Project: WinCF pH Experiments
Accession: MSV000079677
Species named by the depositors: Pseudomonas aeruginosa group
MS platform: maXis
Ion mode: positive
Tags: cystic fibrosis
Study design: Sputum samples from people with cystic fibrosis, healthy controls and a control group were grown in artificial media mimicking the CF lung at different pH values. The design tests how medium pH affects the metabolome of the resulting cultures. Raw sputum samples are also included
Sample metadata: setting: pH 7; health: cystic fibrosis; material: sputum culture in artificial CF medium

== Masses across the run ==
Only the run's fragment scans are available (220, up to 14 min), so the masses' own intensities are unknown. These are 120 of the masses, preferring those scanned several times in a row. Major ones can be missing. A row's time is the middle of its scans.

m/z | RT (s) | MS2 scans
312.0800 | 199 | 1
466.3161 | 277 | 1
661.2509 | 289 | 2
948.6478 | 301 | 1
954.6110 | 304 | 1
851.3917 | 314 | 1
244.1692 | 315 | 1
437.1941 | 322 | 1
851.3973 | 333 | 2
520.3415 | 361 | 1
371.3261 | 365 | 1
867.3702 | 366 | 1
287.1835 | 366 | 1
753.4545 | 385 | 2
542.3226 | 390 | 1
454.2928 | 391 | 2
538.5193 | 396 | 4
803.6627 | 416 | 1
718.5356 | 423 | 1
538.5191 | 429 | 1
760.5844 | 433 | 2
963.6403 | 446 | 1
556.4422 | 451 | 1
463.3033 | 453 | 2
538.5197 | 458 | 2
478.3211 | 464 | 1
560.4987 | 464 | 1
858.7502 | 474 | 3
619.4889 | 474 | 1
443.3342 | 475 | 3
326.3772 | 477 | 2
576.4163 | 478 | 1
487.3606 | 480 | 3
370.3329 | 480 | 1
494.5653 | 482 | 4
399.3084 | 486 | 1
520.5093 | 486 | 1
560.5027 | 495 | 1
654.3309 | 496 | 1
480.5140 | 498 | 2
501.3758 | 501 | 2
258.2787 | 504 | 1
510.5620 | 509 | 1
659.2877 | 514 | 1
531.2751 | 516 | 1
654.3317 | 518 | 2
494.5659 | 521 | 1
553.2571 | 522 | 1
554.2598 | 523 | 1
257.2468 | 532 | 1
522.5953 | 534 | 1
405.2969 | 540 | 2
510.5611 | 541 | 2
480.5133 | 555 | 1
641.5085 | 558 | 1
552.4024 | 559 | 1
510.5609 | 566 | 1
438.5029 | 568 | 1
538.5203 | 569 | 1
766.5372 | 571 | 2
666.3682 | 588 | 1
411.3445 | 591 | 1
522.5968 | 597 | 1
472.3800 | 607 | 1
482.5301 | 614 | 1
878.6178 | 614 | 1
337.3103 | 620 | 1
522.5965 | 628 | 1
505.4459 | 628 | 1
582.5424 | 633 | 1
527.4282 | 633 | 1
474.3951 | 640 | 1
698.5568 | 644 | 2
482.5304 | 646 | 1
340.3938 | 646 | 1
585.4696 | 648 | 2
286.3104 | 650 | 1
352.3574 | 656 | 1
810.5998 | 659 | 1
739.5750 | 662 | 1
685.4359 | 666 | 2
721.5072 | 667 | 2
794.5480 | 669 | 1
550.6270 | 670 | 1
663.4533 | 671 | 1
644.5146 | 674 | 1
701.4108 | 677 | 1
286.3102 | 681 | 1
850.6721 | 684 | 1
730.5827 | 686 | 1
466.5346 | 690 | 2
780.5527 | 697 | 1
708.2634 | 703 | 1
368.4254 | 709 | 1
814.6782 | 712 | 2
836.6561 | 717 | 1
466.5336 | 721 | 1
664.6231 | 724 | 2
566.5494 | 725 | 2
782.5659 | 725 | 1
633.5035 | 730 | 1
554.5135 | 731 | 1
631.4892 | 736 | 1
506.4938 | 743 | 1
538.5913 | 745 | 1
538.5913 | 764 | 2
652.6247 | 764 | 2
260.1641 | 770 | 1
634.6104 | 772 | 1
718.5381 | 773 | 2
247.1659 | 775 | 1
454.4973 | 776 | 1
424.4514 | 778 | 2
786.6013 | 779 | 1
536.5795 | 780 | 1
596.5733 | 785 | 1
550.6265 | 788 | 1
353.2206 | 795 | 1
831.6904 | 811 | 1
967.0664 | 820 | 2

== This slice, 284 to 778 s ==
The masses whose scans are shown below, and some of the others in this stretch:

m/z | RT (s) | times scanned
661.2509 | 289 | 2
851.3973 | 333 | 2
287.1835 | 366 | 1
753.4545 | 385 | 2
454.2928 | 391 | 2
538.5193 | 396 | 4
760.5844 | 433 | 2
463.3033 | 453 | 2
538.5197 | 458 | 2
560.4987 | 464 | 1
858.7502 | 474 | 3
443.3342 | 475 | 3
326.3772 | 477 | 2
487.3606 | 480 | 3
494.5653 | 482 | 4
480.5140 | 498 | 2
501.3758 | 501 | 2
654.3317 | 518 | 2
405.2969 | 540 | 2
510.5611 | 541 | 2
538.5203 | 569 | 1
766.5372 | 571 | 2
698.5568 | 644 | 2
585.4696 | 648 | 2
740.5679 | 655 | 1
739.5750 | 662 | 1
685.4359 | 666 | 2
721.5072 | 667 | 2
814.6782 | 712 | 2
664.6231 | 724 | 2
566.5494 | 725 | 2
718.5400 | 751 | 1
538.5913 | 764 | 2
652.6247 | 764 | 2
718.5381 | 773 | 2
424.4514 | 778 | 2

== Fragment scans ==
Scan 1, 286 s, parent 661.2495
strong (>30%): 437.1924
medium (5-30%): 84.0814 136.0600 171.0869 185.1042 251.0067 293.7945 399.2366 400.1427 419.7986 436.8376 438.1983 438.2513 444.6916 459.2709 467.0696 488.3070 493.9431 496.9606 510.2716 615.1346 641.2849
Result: Fragments with one fitting formula: 171.0869 C6H11N4O2+, 84.0814 C5H10N+. No formula scored well. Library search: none.

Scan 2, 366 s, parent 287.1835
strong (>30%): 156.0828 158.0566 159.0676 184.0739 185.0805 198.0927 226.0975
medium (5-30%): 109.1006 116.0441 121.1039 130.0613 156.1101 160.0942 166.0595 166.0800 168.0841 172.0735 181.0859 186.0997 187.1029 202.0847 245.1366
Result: Neutral losses: C3H6 to 245.1366. Fragments with one fitting formula: 109.1006 C8H13+. No formula scored well. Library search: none.

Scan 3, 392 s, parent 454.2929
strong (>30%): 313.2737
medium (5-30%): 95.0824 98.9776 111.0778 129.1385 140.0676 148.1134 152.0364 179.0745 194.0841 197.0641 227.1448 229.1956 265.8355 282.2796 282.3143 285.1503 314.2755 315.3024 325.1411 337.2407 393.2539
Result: lysophosphatidylethanolamine; LPE 16:0; C21H44NO7P; [M+H]+. Branching and the place of the chain on the backbone are not determined.
Assigned peaks:
  m/z 229.1956 C17H25+
  m/z 282.2796 C18H36NO+
  m/z 282.3143 C19H40N+
  m/z 313.2737 C19H37O3+
  m/z 325.1411 C13H26O7P+

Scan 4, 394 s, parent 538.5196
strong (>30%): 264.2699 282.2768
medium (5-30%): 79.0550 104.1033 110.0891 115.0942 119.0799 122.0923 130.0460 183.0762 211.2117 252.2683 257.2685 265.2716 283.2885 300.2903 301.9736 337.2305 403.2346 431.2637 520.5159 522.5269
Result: The fragments point to ceramide: Cer 18:1;O2/16:0, C34H67NO3, [M+H]+. Double-bond positions are not determined.
Assigned peaks:
  m/z 79.0550 C6H7+
  m/z 252.2683 C17H34N+
  m/z 264.2699 C18H34N+
  m/z 300.2903 C18H38NO2+

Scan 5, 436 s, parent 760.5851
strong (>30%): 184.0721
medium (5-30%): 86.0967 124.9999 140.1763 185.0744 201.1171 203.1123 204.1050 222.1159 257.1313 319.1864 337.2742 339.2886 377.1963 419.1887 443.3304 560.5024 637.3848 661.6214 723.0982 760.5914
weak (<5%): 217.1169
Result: PC 34:1, C42H82NO8P, [M+H]+; phosphatidylcholine by its class-specific fragments.
Assigned peaks:
  m/z 86.0967 C5H12N+
  m/z 124.9999 C2H6O4P+
  m/z 184.0721 C5H15NO4P+
  m/z 337.2742 C21H37O3+
  m/z 339.2886 C21H39O3+
  m/z 443.3304 C25H48O4P+
  m/z 560.5024 C36H66NO3+
  m/z 760.5914 C42H83NO8P+ (precursor)

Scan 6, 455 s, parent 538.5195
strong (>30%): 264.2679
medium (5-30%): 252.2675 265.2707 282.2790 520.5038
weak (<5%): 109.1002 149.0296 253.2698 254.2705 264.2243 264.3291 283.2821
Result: ceramide; Cer 18:1;O2/16:0; C34H67NO3; [M+H]+. Double-bond positions are not determined.
Assigned peaks:
  m/z 252.2675 C17H34N+
  m/z 264.2679 C18H34N+
  m/z 282.2790 C18H36NO+

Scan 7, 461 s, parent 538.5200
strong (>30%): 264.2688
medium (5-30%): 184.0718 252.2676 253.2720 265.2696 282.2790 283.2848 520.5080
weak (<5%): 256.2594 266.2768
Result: [M+H]+ of Cer 18:1;O2/16:0, C34H67NO3 (rule-based lipid annotation). Double-bond positions are not determined.
Assigned peaks:
  m/z 252.2676 C17H34N+
  m/z 264.2688 C18H34N+
  m/z 282.2790 C18H36NO+
  m/z 520.5080 C34H66NO2+

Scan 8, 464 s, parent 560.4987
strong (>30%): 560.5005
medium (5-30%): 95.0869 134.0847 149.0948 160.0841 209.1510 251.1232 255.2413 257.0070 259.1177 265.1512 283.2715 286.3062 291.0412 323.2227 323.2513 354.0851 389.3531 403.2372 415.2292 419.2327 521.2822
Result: Ion formula probably C34H67NNaO3+. This ion alone may not settle the call. Much of the strong signal is not assigned to this ion.

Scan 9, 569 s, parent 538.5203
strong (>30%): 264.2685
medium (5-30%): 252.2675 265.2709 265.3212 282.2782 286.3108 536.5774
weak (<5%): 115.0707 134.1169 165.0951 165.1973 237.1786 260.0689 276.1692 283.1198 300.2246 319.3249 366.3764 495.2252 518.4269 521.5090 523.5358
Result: The fragments point to ceramide: Cer 18:1;O2/16:0, C34H67NO3, [M+H]+. Double-bond positions are not determined.
Assigned peaks:
  m/z 252.2675 C17H34N+
  m/z 264.2685 C18H34N+
  m/z 282.2782 C18H36NO+
  m/z 286.3108 C18H40NO+

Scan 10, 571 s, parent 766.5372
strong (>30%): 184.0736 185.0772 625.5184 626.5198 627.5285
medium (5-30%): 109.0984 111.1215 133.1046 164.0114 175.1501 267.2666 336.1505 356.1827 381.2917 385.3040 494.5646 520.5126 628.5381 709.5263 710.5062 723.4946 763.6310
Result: Composition C43H77NO8P+; not identified further. Likely class: Glycerophospholipids.
Assigned peaks:
  m/z 164.0114 C4H7NO4P+
  m/z 184.0736 C5H15NO4P+
  m/z 267.2666 C18H35O+
  m/z 356.1827 C14H31NO7P+
  m/z 494.5646 C34H72N+
  m/z 625.5184 C41H69O4+
  m/z 723.4946 C41H72O8P+

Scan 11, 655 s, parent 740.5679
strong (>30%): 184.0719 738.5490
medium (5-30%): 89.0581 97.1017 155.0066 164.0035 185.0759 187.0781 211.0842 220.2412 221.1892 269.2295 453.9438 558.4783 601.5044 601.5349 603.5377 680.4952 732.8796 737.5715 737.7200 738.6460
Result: Fragments with one fitting formula: 97.1017 C7H13+. No formula scored well. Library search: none.

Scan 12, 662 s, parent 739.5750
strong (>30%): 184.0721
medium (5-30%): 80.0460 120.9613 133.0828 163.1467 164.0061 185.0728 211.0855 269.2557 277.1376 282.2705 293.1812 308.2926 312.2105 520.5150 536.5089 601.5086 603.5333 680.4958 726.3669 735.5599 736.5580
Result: Ion formula probably C42H80N2O6P+.
Assigned peaks:
  m/z 184.0721 C5H15NO4P+
  m/z 211.0855 C13H11N2O+
  m/z 308.2926 C20H38NO+

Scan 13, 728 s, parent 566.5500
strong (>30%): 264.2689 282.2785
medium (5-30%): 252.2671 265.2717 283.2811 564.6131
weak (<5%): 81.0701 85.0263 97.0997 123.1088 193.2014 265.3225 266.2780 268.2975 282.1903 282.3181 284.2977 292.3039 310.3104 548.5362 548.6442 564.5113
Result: The fragments point to ceramide: Cer 18:1;O2/18:0, C36H71NO3, [M+H]+. Double-bond positions are not determined.
Assigned peaks:
  m/z 252.2671 C17H34N+
  m/z 264.2689 C18H34N+
  m/z 282.2785 C18H36NO+
  m/z 310.3104 C20H40NO+

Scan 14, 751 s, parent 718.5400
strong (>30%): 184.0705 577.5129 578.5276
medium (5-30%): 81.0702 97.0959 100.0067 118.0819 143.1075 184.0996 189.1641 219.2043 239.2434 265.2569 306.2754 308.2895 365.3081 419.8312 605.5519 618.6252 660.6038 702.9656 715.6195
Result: PE 34:1, C39H76NO8P, [M+H]+; phosphatidylethanolamine by its class-specific fragments. Only the total of carbons and double bonds is known.
Assigned peaks:
  m/z 81.0702 C6H9+
  m/z 143.1075 C8H15O2+
  m/z 189.1641 C14H21+
  m/z 365.3081 C26H39N+•
  m/z 578.5276 C33H73NO4P+

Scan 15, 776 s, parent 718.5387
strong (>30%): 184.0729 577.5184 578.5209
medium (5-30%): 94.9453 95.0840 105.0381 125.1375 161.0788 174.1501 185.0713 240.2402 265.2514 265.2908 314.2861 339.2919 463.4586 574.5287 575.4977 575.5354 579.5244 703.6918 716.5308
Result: Composition C39H77NO8P+; not identified further. Likely class: Glycerophospholipids.
Assigned peaks:
  m/z 184.0729 C5H15NO4P+
  m/z 265.2514 C18H33O+
  m/z 574.5287 C34H73NO3P+
  m/z 575.5354 C38H71O3+
  m/z 577.5184 C37H69O4+

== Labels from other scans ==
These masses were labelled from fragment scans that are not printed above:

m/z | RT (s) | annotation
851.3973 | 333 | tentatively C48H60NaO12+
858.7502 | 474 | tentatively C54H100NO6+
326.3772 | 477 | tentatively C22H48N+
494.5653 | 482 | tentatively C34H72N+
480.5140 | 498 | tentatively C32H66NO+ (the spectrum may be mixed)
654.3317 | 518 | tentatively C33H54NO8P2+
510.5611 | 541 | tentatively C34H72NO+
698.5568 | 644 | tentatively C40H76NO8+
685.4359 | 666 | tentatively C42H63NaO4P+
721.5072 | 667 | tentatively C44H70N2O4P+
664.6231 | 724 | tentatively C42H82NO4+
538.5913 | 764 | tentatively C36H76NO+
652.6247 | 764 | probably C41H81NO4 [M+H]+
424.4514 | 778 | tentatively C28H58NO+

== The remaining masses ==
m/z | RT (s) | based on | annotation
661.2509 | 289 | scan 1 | unassigned
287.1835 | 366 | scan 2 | unassigned
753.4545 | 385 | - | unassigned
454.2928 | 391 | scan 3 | LPE 16:0, C21H44NO7P [M+H]+
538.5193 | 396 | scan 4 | Cer 18:1;O2/16:0, C34H67NO3 [M+H]+
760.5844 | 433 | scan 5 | PC 34:1, C42H82NO8P [M+H]+
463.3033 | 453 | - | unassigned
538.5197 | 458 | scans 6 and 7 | Cer 18:1;O2/16:0, C34H67NO3 [M+H]+
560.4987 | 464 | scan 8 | tentatively C34H67NNaO3+ (the spectrum may be mixed)
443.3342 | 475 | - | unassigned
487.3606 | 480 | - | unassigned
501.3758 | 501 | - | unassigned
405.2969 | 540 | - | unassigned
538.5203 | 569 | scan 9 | Cer 18:1;O2/16:0, C34H67NO3 [M+H]+
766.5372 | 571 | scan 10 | C43H77NO8P+
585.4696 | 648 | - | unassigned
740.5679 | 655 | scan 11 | unassigned
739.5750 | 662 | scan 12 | tentatively C42H80N2O6P+
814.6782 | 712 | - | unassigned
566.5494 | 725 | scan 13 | Cer 18:1;O2/18:0, C36H71NO3 [M+H]+
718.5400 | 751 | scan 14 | PE 34:1, C39H76NO8P [M+H]+
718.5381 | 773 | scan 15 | C39H77NO8P+